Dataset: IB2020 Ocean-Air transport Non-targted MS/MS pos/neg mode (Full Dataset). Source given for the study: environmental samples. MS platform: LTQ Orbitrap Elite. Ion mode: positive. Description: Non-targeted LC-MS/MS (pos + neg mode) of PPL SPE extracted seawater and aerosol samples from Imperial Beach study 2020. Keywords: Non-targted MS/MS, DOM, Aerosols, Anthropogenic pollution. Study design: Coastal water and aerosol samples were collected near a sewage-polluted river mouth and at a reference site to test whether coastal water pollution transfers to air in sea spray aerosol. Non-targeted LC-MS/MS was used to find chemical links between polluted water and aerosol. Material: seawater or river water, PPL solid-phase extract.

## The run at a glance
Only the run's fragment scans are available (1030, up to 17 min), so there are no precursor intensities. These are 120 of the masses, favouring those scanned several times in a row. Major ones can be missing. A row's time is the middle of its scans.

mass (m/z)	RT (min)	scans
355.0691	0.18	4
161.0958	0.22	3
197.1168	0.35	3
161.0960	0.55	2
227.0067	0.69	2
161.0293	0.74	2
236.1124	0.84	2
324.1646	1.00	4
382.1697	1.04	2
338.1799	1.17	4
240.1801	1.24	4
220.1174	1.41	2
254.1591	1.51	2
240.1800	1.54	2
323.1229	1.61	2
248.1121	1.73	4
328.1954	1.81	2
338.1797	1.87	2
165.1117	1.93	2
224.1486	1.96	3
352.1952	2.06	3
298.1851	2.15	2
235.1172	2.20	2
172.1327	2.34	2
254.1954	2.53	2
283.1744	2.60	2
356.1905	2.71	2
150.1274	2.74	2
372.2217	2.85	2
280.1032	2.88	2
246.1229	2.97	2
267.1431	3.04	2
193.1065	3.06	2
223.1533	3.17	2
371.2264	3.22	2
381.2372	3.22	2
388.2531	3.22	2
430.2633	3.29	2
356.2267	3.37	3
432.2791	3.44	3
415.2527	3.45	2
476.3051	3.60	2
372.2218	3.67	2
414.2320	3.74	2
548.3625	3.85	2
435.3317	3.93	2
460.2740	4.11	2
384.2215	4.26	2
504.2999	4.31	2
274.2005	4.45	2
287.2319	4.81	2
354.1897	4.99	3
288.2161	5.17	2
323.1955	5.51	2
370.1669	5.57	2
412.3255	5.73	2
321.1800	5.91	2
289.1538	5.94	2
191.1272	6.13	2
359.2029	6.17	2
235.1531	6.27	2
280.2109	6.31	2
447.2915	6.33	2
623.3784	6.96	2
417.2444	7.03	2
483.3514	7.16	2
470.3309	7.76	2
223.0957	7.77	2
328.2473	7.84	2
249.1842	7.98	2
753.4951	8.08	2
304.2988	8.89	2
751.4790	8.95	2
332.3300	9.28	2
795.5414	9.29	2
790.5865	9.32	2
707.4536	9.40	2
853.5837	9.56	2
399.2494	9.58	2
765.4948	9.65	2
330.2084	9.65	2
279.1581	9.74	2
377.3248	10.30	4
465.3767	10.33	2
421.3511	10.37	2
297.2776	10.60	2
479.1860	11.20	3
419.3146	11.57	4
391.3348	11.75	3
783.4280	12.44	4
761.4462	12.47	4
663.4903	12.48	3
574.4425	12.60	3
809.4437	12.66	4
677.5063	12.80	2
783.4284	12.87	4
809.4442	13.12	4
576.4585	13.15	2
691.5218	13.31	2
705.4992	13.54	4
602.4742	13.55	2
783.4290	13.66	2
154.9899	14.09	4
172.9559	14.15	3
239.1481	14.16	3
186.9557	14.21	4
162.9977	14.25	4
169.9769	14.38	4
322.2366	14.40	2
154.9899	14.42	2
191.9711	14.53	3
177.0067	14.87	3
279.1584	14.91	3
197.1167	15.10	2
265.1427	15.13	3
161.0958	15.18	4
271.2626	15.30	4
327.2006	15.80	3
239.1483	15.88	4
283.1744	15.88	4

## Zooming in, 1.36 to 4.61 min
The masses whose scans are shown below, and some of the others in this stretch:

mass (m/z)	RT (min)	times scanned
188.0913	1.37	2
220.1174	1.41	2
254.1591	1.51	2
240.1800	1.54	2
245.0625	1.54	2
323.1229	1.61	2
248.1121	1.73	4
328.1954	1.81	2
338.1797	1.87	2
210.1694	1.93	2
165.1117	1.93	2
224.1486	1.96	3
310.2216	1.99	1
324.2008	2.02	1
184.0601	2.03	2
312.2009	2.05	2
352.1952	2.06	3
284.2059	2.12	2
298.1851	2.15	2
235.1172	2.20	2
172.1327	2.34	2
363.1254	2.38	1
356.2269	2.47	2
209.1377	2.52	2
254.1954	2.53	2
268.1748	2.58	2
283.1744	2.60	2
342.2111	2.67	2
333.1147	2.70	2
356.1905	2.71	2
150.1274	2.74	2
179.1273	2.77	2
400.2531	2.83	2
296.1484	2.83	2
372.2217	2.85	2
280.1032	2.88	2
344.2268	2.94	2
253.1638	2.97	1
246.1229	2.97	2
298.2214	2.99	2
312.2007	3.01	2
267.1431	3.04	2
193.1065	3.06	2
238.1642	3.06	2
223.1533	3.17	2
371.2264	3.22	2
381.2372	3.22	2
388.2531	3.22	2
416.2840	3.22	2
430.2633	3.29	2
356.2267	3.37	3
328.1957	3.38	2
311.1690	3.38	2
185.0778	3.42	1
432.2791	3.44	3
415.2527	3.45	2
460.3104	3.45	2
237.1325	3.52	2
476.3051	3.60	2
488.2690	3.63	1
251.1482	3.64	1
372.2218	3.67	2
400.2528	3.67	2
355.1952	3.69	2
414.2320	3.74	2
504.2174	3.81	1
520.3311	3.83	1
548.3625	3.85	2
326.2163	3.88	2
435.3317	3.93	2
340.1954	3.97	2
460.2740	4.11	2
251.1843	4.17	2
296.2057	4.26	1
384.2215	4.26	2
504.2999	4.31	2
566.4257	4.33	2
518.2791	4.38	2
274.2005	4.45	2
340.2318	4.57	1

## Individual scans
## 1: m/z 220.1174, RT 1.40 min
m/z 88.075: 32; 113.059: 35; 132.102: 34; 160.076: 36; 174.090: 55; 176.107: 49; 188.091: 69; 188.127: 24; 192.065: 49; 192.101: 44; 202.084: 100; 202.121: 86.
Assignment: Tentative composition C9H18NO5+.

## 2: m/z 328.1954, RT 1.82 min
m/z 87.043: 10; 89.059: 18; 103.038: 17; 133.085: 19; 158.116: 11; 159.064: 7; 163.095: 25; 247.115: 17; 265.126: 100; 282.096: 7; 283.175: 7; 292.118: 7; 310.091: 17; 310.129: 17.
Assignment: Tentative composition C13H30NO8+.
Fragment ions: 87.043 = C4H7O2+; 89.059 = C4H9O2+; 103.038 = C4H7O3+; 133.085 = C6H13O3+; 158.116 = C8H16NO2+; 159.064 = C7H11O4+; 163.095 = C7H15O4+; 247.115 = C11H19O6+; 265.126 = C11H21O7+

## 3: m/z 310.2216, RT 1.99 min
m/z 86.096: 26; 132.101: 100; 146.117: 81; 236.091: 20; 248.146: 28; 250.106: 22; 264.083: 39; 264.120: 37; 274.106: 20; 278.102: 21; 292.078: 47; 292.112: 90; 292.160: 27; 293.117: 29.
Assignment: Low-mass fragments fit 146.117 C7H16NO2+, 132.101 C6H14NO2+, 86.096 C5H12N+. Often a marker: 86.096 (leucine or isoleucine immonium); isomers are possible.

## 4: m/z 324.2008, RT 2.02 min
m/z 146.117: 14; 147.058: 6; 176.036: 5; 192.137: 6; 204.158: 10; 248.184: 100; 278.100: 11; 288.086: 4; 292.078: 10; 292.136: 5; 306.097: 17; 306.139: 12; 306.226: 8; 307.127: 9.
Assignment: Low-mass fragments fit 146.117 C7H16NO2+. Ranked ion formulas (unconfirmed): C14H30NO7+ 0.14.

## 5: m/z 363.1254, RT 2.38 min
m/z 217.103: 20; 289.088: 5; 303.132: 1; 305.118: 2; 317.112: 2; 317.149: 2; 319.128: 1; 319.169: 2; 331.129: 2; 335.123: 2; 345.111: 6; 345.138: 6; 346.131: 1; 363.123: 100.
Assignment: Composition C13H24NaO10+; not identified further. This scan alone may not settle the call.
Candidates for C13H24O10 [M+Na]+, with the chance of each: OCC1OC(CC2OC(CO)C(O)C(O)C2O)C(O)C(O)C1O 0.22; COC1OC(C)C(OC2OC(CO)C(O)C(O)C2O)C(O)C1O 0.06; something else 0.72
Fragment ions: 217.103 = C8H18NaO5+; 289.088 = C10H18NaO8+; 363.123 = precursor

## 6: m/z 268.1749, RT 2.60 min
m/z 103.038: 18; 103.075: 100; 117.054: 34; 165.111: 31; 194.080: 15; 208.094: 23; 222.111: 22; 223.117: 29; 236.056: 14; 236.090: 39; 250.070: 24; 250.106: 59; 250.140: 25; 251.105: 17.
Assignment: Tentative composition C11H26NO6+.

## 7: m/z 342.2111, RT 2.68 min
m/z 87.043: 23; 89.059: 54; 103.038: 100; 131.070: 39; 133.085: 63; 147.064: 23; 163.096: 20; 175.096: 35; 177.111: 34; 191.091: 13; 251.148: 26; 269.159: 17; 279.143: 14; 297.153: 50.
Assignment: [M+NH4]+ of C14H28O8; a weak lead is CCOC(=O)COCCOCCOCCOCCOCCO or something close to it.
Candidates for C14H28O8 [M+NH4]+, with the chance of each: CCOC(=O)COCCOCCOCCOCCOCCO 0.42; something else 0.58
Fragment ions: 87.043 = C4H7O2+; 89.059 = C4H9O2+; 103.038 = C4H7O3+; 131.070 = C6H11O3+; 133.085 = C6H13O3+; 147.064 = C6H11O4+; 163.096 = C7H15O4+; 175.096 = C8H15O4+; 177.111 = C8H17O4+; 251.148 = C11H23O6+; 269.159 = C11H25O7+; 297.153 = C12H25O8+

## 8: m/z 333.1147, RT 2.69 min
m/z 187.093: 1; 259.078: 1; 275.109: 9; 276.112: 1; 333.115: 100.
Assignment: Tentative composition C12H22NaO9+.
Fragment ions: 187.093 = C7H16NaO4+; 259.078 = C9H16NaO7+; 275.109 = C10H20NaO7+; 333.115 = precursor

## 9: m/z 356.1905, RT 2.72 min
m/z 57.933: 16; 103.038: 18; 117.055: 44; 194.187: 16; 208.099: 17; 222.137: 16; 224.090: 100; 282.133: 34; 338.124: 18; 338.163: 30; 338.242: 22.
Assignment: Tentative composition C14H30NO9+. This scan alone may not settle the call.

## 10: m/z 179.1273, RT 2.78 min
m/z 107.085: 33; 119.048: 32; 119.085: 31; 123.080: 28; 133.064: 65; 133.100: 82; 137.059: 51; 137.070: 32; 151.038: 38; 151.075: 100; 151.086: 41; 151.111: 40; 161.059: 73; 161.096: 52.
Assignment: Unknown.

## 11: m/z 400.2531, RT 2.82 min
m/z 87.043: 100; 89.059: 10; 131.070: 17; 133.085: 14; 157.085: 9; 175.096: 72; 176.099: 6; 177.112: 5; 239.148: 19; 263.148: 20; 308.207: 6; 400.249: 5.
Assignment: C17H38NO9+; most likely C17H34O9 as [M+NH4]+. No structure assigned.
Fragment ions: 87.043 = C4H7O2+; 89.059 = C4H9O2+; 131.070 = C6H11O3+; 133.085 = C6H13O3+; 157.085 = C8H13O3+; 175.096 = C8H15O4+; 177.112 = C8H17O4+; 239.148 = C10H23O6+; 400.249 = precursor

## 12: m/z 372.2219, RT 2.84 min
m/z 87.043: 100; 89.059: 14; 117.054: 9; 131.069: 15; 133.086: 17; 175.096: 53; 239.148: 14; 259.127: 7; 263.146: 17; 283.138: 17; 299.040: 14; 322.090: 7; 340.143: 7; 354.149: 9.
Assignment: C15H34NO9+; most likely C15H30O9 as [M+NH4]+. No structure assigned.
Candidates for C15H30O9 [M+NH4]+, with the chance of each: O=C(O)CCOCCOCCOCCOCCOCCOCCO 0.33; something else 0.67
Fragment ions: 87.043 = C4H7O2+; 89.059 = C4H9O2+; 117.054 = C5H9O3+; 131.069 = C6H11O3+; 133.086 = C6H13O3+; 175.096 = C8H15O4+; 239.148 = C10H23O6+; 263.146 = C12H23O6+; 283.138 = C11H23O8+

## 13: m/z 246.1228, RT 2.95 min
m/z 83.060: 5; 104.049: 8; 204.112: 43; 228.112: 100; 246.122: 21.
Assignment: 4-Acetamidoantipyrine, C13H15N3O2, [M+H]+, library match (level 2). SMILES c1ccccc1-n1c(=O)c(NC(C)=O)c(C)n1C.
Fragment ions: 83.060 = C4H7N2+; 104.049 = C7H6N+; 204.112 = C11H14N3O+; 228.112 = C13H14N3O+; 246.122 = precursor

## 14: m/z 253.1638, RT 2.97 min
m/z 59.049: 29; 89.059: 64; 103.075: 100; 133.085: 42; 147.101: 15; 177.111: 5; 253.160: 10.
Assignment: Neutral formula C11H24O6 ([M+H]+); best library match 2,5,8,11,14-Pentaoxahexadecan-16-ol, SMILES COCCOCCOCCOCCOCCO.
Fragment ions: 59.049 = C3H7O+; 89.059 = C4H9O2+; 103.075 = C5H11O2+ (*CCOCCOC); 133.085 = C6H13O3+; 147.101 = C7H15O3+ (*CCOCCOCCOC); 177.111 = C8H17O4+; 253.160 = precursor

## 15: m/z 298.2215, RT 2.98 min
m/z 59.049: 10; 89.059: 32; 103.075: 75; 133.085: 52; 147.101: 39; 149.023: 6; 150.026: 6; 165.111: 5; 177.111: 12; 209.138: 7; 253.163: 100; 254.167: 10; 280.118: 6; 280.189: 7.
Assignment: Tentative composition C13H32NO6+.
Fragment ions: 59.049 = C3H7O+; 89.059 = C4H9O2+; 103.075 = C5H11O2+; 133.085 = C6H13O3+; 147.101 = C7H15O3+; 165.111 = C7H17O4+; 209.138 = C9H21O5+; 253.163 = C11H25O6+

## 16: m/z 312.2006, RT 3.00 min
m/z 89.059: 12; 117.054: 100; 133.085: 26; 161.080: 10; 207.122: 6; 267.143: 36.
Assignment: C13H30NO7+; most likely C13H26O7 as [M+NH4]+. No structure assigned.
Candidates for C13H26O7 [M+NH4]+, with the chance of each: CCOCCOCCOCCOCCOCC(=O)OC 0.08; CCOC(=O)CCOCCOCCOCCOCCO 0.07; something else 0.85
Fragment ions: 89.059 = C4H9O2+; 117.054 = C5H9O3+; 133.085 = C6H13O3+; 161.080 = C7H13O4+; 207.122 = C9H19O5+; 267.143 = C11H23O7+

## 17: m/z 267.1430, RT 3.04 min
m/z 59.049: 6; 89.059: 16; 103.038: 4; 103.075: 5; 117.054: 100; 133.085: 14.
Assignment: Composition C11H23O7+; not identified further. Likely class: Carboxylic acids and derivatives.
Fragment ions: 59.049 = C3H7O+; 89.059 = C4H9O2+; 103.038 = C4H7O3+; 103.075 = C5H11O2+; 117.054 = C5H9O3+; 133.085 = C6H13O3+

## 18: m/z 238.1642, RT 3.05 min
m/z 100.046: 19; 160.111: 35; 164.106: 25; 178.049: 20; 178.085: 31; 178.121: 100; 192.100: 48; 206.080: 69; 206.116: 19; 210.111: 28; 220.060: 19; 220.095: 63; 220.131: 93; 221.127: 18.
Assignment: Tentative composition C10H24NO5+. The call may need more than this one scan.

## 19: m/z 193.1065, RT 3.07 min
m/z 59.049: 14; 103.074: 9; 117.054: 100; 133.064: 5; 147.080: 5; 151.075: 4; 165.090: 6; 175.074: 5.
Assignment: Ranked ion formulas (unconfirmed): C8H17O5+ 0.85. The first would be C8H16O5 as [M+H]+. If C8H17O5+: assigned product ions: 117.054 C5H9O3+, 103.074 C5H11O2+, 59.049 C3H7O+.

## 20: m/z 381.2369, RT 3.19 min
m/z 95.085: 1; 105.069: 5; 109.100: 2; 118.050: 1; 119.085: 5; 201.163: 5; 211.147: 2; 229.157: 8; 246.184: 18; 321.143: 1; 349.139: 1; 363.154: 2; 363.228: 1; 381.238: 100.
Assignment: Formula only (level 4): C20H32N2O5, [M+H]+.
Fragment ions: 95.085 = C7H11+; 105.069 = C8H9+; 109.100 = C8H13+; 118.050 = C4H8NO3+; 119.085 = C9H11+; 201.163 = C15H21+; 229.157 = C16H21O+; 246.184 = C16H24NO+; 381.238 = precursor

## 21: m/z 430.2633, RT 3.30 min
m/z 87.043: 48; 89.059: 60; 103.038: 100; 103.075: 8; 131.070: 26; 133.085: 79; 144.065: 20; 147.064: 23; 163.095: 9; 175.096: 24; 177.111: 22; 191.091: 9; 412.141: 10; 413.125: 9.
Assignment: Composition C18H40NO10+; not identified further.
Fragment ions: 87.043 = C4H7O2+; 89.059 = C4H9O2+; 103.038 = C4H7O3+; 103.075 = C5H11O2+; 131.070 = C6H11O3+; 133.085 = C6H13O3+; 147.064 = C6H11O4+; 163.095 = C7H15O4+; 175.096 = C8H15O4+; 177.111 = C8H17O4+; 191.091 = C8H15O5+

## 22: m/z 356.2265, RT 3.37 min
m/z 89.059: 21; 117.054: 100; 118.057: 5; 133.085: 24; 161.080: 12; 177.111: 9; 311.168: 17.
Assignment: C15H34NO8+; most likely C15H30O8 as [M+NH4]+. No structure assigned.
Fragment ions: 89.059 = C4H9O2+; 117.054 = C5H9O3+; 133.085 = C6H13O3+; 161.080 = C7H13O4+; 177.111 = C8H17O4+; 311.168 = C13H27O8+

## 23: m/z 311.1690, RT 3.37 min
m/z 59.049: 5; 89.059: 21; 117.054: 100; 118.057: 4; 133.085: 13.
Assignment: Composition C13H27O8+; not identified further. Likely class: Carboxylic acids and derivatives.
Fragment ions: 59.049 = C3H7O+; 89.059 = C4H9O2+; 117.054 = C5H9O3+; 133.085 = C6H13O3+

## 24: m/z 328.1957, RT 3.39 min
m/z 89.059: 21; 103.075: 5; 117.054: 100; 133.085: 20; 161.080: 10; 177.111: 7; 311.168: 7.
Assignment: [M+NH4]+ of C13H26O8, probably COC(=O)COCCOCCOCCOCCOCCO.
Candidates for C13H26O8 [M+NH4]+, with the chance of each: COC(=O)COCCOCCOCCOCCOCCO 0.73; something else 0.27
Fragment ions: 89.059 = C4H9O2+ (*CCOCCO); 103.075 = C5H11O2+; 117.054 = C5H9O3+; 133.085 = C6H13O3+ (*CCOCCOCCO); 161.080 = C7H13O4+; 177.111 = C8H17O4+ (*CCOCCOCCOCCO); 311.168 = C13H27O8+

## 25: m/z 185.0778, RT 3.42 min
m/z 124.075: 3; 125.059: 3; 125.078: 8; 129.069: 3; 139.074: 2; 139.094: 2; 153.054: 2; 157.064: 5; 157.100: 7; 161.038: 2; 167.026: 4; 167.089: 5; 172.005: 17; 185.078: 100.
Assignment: Unknown.

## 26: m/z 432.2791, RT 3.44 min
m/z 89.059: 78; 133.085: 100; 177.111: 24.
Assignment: [M+NH4]+ of C18H38O10, probably Nonaethylene glycol, OCCOCCOCCOCCOCCOCCOCCOCCOCCO.
Candidates for C18H38O10 [M+NH4]+, with the chance of each: Nonaethylene glycol, OCCOCCOCCOCCOCCOCCOCCOCCOCCO 0.88; something else 0.12
Fragment ions: 89.059 = C4H9O2+ (*CCOCCO); 133.085 = C6H13O3+ (*CCOCCOCCO); 177.111 = C8H17O4+ (*CCOCCOCCOCCO)

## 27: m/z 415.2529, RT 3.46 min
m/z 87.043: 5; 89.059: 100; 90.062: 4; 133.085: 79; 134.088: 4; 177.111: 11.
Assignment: Elutes with scan 26, and the two masses fit one molecule, C18H38O10, as [M+NH4]+ there and [M+H]+ here. Tentative: Nonaethylene glycol (C18H38O10, [M+H]+), OCCOCCOCCOCCOCCOCCOCCOCCOCCO, or a close isomer.
Fragment ions: 87.043 = C4H7O2+; 89.059 = C4H9O2+; 133.085 = C6H13O3+; 177.111 = C8H17O4+

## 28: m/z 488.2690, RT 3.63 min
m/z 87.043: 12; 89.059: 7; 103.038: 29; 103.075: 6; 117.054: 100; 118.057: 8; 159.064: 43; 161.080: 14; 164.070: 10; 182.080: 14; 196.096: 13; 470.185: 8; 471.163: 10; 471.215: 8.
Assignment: C20H42NO12+; most likely C20H38O12 as [M+NH4]+. No structure assigned. Likely class: Carboxylic acids and derivatives.
Candidates for C20H38O12 [M+NH4]+, with the chance of each: COC(=O)COCCOCCOCCOCCOCCOCCOCCOCC(=O)OC 0.31; O=C(O)CCOCCOCCOCCOCCOCCOCCOCCOCCC(=O)O 0.19; something else 0.50
Fragment ions: 87.043 = C4H7O2+; 89.059 = C4H9O2+; 103.038 = C4H7O3+; 103.075 = C5H11O2+; 117.054 = C5H9O3+; 159.064 = C7H11O4+; 161.080 = C7H13O4+; 164.070 = C9H10NO2+; 182.080 = C9H12NO3+; 196.096 = C10H14NO3+

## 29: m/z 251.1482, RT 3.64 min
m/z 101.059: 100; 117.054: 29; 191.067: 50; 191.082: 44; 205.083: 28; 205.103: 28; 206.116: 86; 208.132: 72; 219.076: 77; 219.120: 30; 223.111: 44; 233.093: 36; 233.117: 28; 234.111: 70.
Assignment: Mass differences fit CH4O to 219.120. Low-mass fragments fit 117.054 C5H9O3+, 101.059 C5H9O2+.

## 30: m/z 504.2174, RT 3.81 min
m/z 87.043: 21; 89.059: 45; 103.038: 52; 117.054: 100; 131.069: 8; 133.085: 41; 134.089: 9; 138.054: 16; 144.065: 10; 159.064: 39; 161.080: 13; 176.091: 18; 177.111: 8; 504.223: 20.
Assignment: Tentative composition C21H34N3O11+. The call may need more than this one scan.
Fragment ions: 87.043 = C4H7O2+; 89.059 = C4H9O2+; 103.038 = C4H7O3+; 117.054 = C5H9O3+; 131.069 = C6H11O3+; 133.085 = C6H13O3+; 138.054 = C7H8NO2+; 144.065 = C6H10NO3+; 159.064 = C7H11O4+; 161.080 = C7H13O4+; 176.091 = C7H14NO4+; 177.111 = C8H17O4+

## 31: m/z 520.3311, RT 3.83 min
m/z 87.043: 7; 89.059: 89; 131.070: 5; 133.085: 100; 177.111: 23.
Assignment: Level 2: undecaethylene glycol | C22H46O12 | [M+NH4]+ | OCCOCCOCCOCCOCCOCCOCCOCCOCCOCCOCCO.
Fragment ions: 87.043 = C4H7O2+; 89.059 = C4H9O2+ (*CCOCCO); 131.070 = C6H11O3+; 133.085 = C6H13O3+ (*CCOCCOCCO); 177.111 = C8H17O4+ (*CCOCCOCCOCCO)

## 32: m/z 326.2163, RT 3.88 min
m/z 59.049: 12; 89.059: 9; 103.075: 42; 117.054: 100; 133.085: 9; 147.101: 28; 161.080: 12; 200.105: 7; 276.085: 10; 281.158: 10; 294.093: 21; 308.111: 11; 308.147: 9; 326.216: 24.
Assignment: C14H32NO7+; most likely C14H28O7 as [M+NH4]+. No structure assigned.
Candidates for C14H28O7 [M+NH4]+, with the chance of each: CCOC(=O)CCOCCOCCOCCOCCOC 0.12; something else 0.88
Fragment ions: 59.049 = C3H7O+; 89.059 = C4H9O2+; 103.075 = C5H11O2+; 117.054 = C5H9O3+; 133.085 = C6H13O3+; 147.101 = C7H15O3+; 161.080 = C7H13O4+; 281.158 = C12H25O7+; 326.216 = precursor

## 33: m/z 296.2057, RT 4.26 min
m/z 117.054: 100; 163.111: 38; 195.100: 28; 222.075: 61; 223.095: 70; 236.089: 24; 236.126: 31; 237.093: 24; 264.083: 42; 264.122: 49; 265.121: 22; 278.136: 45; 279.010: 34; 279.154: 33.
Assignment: No annotation.

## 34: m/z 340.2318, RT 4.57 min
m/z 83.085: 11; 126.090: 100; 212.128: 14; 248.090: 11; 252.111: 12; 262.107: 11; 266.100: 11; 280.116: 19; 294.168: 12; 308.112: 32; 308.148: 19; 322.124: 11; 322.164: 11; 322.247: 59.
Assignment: Low-mass fragments fit 126.090 C7H12NO+, 83.085 C6H11+.

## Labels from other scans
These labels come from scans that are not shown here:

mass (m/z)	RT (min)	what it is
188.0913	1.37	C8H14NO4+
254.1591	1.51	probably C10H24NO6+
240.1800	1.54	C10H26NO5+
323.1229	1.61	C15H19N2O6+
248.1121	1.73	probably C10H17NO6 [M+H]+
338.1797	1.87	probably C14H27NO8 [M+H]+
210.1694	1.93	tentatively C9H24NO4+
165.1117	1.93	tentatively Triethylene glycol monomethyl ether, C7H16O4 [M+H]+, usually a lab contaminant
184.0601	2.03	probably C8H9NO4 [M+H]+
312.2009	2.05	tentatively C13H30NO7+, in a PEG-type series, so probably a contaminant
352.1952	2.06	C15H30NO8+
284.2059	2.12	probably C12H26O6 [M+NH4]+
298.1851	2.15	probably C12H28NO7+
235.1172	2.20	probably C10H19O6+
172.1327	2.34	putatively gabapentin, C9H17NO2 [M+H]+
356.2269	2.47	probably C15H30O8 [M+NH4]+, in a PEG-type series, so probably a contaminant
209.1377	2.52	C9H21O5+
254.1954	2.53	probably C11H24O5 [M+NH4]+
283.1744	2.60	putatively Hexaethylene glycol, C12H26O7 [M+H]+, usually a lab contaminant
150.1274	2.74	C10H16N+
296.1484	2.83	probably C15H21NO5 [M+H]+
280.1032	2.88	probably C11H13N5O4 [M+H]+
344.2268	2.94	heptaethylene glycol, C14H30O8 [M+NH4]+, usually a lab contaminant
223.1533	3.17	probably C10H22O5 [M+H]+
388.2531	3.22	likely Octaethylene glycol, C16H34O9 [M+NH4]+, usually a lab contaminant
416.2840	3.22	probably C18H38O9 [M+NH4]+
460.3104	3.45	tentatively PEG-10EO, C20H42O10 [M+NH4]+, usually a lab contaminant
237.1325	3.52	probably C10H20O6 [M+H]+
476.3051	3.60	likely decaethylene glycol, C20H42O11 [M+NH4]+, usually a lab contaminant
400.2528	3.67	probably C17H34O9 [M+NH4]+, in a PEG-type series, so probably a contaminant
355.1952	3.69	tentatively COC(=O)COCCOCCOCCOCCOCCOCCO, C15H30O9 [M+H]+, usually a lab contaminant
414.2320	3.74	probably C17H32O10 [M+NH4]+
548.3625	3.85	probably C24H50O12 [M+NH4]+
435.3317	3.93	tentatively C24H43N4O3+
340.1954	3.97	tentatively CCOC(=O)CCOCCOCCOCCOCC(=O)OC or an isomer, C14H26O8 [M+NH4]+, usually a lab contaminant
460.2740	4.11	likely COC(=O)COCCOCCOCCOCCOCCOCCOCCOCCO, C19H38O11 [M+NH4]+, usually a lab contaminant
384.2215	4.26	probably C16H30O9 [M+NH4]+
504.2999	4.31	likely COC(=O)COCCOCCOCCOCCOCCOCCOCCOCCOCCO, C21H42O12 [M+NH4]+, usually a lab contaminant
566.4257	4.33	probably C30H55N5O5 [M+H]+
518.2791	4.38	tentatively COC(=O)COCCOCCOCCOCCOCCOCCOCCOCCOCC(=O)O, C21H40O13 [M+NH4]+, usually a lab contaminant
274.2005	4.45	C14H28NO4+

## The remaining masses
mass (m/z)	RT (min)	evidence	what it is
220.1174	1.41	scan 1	tentatively C9H18NO5+
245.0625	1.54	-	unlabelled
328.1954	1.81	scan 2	tentatively C13H30NO8+
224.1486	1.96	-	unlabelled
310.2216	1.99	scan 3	unlabelled
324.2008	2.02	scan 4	unlabelled
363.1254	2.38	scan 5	probably C13H24NaO10+
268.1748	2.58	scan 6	tentatively C11H26NO6+, in a PEG-type series, so probably a contaminant
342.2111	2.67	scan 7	tentatively CCOC(=O)COCCOCCOCCOCCOCCO or an isomer, C14H28O8 [M+NH4]+, usually a lab contaminant
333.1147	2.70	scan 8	tentatively C12H22NaO9+
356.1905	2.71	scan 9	tentatively C14H30NO9+
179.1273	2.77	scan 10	unlabelled
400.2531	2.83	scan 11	probably C17H34O9 [M+NH4]+, in a PEG-type series, so probably a contaminant
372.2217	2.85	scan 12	probably C15H30O9 [M+NH4]+, in a PEG-type series, so probably a contaminant
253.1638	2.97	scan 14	putatively 2,5,8,11,14-Pentaoxahexadecan-16-ol, C11H24O6 [M+H]+, usually a lab contaminant
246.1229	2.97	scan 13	putatively 4-Acetamidoantipyrine, C13H15N3O2 [M+H]+
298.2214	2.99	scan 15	tentatively C13H32NO6+
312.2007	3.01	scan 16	probably C13H26O7 [M+NH4]+, in a PEG-type series, so probably a contaminant
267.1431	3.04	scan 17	C11H23O7+
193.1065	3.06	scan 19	unlabelled
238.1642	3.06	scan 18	tentatively C10H24NO5+
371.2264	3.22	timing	probably [M+H]+ of the molecule that gives 388.2531 (likely Octaethylene glycol), usually a lab contaminant
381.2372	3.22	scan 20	probably C20H32N2O5 [M+H]+
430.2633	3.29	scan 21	C18H40NO10+
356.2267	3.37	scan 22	probably C15H30O8 [M+NH4]+, in a PEG-type series, so probably a contaminant
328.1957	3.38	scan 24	likely COC(=O)COCCOCCOCCOCCOCCO, C13H26O8 [M+NH4]+, usually a lab contaminant
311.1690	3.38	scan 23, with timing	probably [M+H]+ of the molecule that gives 328.1957 (likely COC(=O)COCCOCCOCCOCCOCCO), usually a lab contaminant
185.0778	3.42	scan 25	unlabelled
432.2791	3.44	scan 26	likely Nonaethylene glycol, C18H38O10 [M+NH4]+, usually a lab contaminant
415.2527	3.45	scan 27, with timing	probably [M+H]+ of the molecule that gives 432.2791 (likely Nonaethylene glycol), usually a lab contaminant
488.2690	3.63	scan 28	probably C20H38O12 [M+NH4]+
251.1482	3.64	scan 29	unlabelled
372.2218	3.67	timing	probably [M+NH4]+ of the molecule that gives 355.1952 (tentatively COC(=O)COCCOCCOCCOCCOCCOCCO), usually a lab contaminant
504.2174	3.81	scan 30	tentatively C21H34N3O11+
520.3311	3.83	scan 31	putatively undecaethylene glycol, C22H46O12 [M+NH4]+, usually a lab contaminant
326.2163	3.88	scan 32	probably C14H28O7 [M+NH4]+
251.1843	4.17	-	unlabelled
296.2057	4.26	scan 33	unlabelled
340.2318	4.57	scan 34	unlabelled

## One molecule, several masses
- At 3.22 min, 2 masses probably come from one molecule, likely Octaethylene glycol (C16H34O9), usually a lab contaminant: 388.2531 [M+NH4]+ and 371.2264 [M+H]+.
- At 3.38 min, 2 masses probably come from one molecule, likely COC(=O)COCCOCCOCCOCCOCCO (C13H26O8), usually a lab contaminant: 328.1957 [M+NH4]+ and 311.1690 [M+H]+.
- At 3.44 min, 2 masses probably come from one molecule, likely Nonaethylene glycol (C18H38O10), usually a lab contaminant: 432.2791 [M+NH4]+ and 415.2527 [M+H]+.
- At 3.69 min, 2 masses probably come from one molecule, tentatively COC(=O)COCCOCCOCCOCCOCCOCCO (C15H30O9), usually a lab contaminant: 355.1952 [M+H]+ and 372.2218 [M+NH4]+.